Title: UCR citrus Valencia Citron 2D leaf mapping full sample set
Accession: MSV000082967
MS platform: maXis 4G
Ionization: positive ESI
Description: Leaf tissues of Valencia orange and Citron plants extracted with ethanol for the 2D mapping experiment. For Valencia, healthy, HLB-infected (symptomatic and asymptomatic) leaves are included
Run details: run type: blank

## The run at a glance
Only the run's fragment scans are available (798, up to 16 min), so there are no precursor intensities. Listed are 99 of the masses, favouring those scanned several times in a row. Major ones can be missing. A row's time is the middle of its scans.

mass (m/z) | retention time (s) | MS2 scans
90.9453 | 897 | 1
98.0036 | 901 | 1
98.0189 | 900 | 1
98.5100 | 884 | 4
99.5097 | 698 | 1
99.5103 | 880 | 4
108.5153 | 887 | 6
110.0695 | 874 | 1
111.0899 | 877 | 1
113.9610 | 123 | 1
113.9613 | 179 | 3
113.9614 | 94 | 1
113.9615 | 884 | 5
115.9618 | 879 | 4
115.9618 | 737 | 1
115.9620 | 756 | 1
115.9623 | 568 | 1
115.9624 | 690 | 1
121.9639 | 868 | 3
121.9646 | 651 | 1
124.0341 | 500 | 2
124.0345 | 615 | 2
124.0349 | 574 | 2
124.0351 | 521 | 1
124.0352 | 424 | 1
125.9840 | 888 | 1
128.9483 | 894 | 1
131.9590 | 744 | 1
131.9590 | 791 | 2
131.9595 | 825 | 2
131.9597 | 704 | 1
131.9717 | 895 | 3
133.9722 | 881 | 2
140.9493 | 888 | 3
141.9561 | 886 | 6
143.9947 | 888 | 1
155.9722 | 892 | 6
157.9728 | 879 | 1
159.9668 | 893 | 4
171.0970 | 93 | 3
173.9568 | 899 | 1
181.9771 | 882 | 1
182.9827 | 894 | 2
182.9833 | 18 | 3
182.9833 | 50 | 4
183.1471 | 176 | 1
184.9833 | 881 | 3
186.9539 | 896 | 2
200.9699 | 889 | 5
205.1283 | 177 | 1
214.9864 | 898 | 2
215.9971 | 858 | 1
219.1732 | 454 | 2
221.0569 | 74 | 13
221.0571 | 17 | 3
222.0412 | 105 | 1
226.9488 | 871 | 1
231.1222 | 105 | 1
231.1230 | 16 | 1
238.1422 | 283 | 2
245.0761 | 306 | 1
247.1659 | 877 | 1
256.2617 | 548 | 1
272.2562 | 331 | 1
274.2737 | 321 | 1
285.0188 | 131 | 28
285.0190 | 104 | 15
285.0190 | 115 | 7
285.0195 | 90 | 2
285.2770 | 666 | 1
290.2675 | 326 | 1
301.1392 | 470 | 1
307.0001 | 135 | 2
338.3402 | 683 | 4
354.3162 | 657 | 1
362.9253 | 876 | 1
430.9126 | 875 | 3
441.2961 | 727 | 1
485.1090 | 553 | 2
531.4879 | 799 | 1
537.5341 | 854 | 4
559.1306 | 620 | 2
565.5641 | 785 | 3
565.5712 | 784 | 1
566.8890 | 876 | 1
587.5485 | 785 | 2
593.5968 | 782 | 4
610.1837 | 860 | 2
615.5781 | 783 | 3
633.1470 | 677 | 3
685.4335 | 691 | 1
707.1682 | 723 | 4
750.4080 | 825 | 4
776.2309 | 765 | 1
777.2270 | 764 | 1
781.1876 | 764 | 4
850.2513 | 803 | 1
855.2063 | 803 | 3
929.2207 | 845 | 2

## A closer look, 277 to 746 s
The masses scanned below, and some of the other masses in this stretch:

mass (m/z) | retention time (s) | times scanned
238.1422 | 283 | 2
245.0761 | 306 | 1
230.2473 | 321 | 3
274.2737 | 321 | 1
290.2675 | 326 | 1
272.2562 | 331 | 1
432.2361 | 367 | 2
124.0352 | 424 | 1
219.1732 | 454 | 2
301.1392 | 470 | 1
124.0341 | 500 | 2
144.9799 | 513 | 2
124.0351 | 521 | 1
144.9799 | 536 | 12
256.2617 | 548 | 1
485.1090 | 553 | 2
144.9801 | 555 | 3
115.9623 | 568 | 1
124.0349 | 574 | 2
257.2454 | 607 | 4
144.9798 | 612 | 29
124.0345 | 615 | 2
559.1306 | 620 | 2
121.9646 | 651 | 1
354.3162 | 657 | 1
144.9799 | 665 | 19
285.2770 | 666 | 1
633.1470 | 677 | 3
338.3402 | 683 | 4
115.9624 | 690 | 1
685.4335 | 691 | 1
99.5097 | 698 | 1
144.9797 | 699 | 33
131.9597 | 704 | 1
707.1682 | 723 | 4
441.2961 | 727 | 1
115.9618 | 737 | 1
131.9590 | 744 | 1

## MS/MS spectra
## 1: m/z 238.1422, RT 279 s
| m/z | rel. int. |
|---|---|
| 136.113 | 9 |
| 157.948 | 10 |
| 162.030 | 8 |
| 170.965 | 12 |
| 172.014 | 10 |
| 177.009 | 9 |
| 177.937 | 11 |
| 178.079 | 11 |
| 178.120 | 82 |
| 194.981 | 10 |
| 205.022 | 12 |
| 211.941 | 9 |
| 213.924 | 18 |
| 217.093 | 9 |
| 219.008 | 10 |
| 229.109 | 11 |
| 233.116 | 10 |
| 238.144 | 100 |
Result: Composition C13H20NO3+; not identified further. A better scan would help confirm this. Some main peaks are unassigned, so the spectrum may be mixed.

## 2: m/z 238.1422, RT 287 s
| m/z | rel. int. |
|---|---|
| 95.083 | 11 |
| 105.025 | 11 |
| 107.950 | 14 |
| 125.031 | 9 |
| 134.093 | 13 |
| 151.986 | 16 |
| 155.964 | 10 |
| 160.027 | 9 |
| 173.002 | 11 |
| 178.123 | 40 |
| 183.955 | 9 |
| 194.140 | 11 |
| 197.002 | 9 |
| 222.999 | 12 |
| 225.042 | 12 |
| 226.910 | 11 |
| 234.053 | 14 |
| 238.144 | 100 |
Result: Composition C13H20NO3+; not identified further. A better scan would help confirm this.

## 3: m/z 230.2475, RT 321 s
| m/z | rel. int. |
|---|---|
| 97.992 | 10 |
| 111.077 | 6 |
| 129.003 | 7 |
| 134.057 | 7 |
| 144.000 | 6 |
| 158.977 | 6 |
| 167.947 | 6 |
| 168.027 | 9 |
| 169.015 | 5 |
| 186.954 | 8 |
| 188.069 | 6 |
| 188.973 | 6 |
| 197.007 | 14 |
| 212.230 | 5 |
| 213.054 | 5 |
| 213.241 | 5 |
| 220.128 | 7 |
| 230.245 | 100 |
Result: Ion formula probably C14H32NO+.

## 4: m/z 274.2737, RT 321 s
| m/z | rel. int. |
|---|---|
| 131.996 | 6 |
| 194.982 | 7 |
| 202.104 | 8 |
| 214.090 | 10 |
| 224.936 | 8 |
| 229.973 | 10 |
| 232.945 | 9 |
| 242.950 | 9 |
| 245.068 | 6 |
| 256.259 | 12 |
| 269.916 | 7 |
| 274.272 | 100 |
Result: Ion formula probably C16H36NO2+.

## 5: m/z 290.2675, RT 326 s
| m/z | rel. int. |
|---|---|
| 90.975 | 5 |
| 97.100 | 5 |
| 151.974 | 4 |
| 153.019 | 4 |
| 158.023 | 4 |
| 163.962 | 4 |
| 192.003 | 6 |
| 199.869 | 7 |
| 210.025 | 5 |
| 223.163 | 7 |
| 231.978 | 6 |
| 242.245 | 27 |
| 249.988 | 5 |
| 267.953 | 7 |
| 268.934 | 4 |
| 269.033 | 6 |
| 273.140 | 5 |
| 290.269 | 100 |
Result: Ion formula probably C16H36NO3+. A better scan would help confirm this.

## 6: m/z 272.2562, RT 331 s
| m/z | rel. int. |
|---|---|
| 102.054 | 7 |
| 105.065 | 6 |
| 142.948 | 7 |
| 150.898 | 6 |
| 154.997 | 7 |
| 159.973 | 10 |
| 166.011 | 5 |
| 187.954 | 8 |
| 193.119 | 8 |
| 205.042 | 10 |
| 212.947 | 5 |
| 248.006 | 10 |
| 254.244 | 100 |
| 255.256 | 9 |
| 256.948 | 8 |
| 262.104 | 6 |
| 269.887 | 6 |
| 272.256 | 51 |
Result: Composition C16H34NO2+; not identified further. A better scan would help confirm this.

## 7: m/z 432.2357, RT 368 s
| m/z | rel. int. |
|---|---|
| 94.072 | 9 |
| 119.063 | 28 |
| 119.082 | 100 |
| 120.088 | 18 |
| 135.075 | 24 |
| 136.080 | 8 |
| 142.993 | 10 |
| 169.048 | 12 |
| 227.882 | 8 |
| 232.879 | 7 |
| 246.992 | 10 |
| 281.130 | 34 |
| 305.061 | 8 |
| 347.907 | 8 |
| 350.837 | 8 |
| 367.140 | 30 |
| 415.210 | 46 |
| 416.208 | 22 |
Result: Composition C24H34NO6+; not identified further. A better scan would help confirm this. Some main peaks are unassigned, so the spectrum may be mixed.

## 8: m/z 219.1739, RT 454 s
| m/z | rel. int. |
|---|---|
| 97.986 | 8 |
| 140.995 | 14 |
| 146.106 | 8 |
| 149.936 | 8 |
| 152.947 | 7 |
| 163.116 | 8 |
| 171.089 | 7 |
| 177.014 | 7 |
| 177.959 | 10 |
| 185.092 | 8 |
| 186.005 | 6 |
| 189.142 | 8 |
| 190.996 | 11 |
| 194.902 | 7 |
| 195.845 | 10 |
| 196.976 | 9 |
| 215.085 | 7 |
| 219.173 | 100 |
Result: Ion formula probably C15H23O+. A better scan would help confirm this.

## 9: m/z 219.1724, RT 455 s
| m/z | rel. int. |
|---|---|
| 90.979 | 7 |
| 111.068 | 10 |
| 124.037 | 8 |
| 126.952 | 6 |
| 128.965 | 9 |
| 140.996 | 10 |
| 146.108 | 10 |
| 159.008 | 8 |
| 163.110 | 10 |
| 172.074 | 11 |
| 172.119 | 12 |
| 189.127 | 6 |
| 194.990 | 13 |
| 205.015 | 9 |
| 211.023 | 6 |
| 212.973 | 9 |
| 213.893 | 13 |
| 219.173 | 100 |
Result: Ion formula probably C15H23O+. A better scan would help confirm this.

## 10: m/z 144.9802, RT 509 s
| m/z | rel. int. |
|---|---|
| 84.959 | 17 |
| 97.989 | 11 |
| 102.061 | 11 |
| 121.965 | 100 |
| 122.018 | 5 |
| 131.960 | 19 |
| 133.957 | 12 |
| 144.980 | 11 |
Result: Ion formula probably C2H7ClO3P+. A better scan would help confirm this. Some main peaks are unassigned, so the spectrum may be mixed.

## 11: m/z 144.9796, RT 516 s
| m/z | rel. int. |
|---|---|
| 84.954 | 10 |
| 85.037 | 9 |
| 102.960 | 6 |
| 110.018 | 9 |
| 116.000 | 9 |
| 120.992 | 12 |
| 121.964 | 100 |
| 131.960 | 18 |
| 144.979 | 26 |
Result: Likely inorganic or metal-containing ion. A better scan would help confirm this.

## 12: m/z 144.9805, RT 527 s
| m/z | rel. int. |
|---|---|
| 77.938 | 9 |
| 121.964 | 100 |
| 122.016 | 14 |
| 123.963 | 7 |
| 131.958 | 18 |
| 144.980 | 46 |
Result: Ion formula probably C2H7ClO3P+. A better scan would help confirm this. Some main peaks are unassigned, so the spectrum may be mixed.

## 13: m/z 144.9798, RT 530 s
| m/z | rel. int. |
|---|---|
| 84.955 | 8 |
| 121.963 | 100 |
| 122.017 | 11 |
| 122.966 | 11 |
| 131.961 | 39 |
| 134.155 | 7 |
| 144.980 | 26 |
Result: Likely inorganic or metal-containing ion. A better scan would help confirm this.

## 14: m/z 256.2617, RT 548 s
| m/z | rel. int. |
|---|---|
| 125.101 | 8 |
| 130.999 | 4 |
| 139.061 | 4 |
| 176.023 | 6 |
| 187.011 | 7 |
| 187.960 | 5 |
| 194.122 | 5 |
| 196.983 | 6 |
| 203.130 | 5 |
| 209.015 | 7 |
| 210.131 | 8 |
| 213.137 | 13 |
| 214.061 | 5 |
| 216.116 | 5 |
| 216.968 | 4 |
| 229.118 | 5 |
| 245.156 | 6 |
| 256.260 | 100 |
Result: Ion formula probably C16H34NO+. A better scan would help confirm this.

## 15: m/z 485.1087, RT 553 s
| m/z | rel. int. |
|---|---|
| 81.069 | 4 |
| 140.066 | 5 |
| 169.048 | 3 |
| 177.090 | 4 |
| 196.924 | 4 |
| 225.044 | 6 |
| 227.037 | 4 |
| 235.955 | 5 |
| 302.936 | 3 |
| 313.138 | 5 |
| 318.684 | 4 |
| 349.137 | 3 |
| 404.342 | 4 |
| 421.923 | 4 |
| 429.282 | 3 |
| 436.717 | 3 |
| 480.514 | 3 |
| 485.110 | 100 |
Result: Ion formula probably C23H21F3N2NaO3S+. This ion alone may not settle the call.

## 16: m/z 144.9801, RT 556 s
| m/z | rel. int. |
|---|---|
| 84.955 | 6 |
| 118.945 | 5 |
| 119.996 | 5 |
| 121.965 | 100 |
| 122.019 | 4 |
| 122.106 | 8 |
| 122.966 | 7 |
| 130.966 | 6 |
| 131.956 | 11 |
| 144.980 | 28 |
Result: Likely inorganic or metal-containing ion.

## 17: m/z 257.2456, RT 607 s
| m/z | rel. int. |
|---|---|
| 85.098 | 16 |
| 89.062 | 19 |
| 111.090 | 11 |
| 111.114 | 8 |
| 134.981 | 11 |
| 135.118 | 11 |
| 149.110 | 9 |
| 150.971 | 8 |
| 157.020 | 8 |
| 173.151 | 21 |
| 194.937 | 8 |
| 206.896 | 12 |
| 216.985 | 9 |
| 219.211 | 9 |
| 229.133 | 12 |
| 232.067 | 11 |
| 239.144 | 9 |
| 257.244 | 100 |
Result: Composition C16H33O2+; not identified further. A better scan would help confirm this. Some main peaks are unassigned, so the spectrum may be mixed.

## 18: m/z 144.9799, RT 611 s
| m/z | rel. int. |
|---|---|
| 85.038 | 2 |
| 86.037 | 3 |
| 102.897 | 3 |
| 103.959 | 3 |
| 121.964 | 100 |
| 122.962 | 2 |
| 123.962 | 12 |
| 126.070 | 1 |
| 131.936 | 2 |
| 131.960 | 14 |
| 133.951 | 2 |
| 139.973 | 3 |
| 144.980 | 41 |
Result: Likely inorganic or metal-containing ion.

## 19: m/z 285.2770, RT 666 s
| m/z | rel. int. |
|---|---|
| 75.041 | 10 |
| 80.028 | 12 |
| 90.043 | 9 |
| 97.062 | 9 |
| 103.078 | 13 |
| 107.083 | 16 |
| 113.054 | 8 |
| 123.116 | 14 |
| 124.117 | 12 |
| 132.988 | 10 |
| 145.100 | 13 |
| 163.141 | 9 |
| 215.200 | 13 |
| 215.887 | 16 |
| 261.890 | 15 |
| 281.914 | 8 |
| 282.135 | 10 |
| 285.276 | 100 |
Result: Composition C18H37O2+; not identified further. A better scan would help confirm this.

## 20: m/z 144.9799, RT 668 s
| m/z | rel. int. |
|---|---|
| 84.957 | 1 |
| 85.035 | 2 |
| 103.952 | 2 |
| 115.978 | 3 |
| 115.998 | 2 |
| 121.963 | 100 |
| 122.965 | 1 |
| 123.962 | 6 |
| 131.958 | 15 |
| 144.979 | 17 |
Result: Likely inorganic or metal-containing ion.

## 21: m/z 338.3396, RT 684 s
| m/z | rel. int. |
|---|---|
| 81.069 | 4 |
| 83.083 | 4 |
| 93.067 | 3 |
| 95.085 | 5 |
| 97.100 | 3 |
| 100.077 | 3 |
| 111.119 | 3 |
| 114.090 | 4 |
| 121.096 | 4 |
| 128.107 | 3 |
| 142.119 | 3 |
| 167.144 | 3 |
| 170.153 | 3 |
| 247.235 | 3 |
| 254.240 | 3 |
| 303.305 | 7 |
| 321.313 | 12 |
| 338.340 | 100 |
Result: Tentatively the lipid FA 22:1 amide (C22H43NO, [M+H]+).

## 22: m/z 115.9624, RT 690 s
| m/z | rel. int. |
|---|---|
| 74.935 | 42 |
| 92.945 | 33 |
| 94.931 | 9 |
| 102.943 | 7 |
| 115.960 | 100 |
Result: Likely inorganic or metal-containing ion. A better scan would help confirm this.

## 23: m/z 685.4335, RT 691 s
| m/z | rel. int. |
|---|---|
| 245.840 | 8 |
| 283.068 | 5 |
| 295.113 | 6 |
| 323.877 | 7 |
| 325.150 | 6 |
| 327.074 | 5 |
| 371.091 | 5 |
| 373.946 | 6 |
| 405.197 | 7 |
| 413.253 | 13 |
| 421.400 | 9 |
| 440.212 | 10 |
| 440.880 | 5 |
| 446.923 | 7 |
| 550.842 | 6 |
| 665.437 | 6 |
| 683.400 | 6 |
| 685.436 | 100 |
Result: Composition C42H63NaO4P+; not identified further. This ion alone may not settle the call.

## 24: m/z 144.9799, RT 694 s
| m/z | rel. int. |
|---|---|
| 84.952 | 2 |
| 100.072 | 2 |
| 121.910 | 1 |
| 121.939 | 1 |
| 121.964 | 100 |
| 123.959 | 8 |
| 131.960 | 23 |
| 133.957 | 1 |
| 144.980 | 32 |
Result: Likely inorganic or metal-containing ion. A better scan would help confirm this.

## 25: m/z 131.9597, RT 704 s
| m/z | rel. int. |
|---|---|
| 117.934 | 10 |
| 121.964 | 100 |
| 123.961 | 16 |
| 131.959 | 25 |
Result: Likely inorganic or metal-containing ion.

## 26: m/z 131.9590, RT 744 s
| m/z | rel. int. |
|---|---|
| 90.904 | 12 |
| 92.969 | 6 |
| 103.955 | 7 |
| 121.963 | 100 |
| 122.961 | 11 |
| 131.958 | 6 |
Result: Likely inorganic or metal-containing ion. A better scan would help confirm this.

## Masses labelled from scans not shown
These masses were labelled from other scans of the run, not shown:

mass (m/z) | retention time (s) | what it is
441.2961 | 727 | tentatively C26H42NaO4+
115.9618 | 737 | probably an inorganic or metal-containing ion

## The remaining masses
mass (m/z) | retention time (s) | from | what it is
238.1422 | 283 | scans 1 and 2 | probably C13H20NO3+ (the spectrum may be mixed)
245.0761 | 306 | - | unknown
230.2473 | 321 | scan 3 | tentatively C14H32NO+
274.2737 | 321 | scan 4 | tentatively C16H36NO2+
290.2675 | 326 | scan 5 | tentatively C16H36NO3+
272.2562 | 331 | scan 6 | probably C16H34NO2+
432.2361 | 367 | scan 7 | probably C24H34NO6+ (the spectrum may be mixed)
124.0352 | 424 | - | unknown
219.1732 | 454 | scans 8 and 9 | tentatively C15H23O+
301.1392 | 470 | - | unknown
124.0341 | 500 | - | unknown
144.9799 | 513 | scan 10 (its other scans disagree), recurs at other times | tentatively C2H7ClO3P+ (the spectrum may be mixed) (perhaps background, or a peak's tail)
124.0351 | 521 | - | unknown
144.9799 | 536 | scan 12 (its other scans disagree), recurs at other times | tentatively C2H7ClO3P+ (the spectrum may be mixed) (perhaps background, or a peak's tail)
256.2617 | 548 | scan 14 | tentatively C16H34NO+
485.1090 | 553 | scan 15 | tentatively C23H21F3N2NaO3S+
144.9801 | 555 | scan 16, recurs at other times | probably an inorganic or metal-containing ion (perhaps background, or a peak's tail)
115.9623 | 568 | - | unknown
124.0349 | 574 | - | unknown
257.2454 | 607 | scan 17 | probably C16H33O2+ (the spectrum may be mixed)
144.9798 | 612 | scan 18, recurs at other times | probably an inorganic or metal-containing ion (perhaps background, or a peak's tail)
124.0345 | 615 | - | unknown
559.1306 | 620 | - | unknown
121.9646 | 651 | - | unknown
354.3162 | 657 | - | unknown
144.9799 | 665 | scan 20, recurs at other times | probably an inorganic or metal-containing ion (perhaps background, or a peak's tail)
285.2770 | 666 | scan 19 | probably C18H37O2+
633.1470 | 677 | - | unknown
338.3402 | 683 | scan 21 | tentatively FA 22:1 amide, C22H43NO [M+H]+, usually a lab contaminant
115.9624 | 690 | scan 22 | probably an inorganic or metal-containing ion
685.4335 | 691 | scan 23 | probably C42H63NaO4P+
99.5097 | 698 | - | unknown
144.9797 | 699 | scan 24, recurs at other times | probably an inorganic or metal-containing ion (perhaps background, or a peak's tail)
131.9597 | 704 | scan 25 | probably an inorganic or metal-containing ion
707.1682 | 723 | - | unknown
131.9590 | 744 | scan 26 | probably an inorganic or metal-containing ion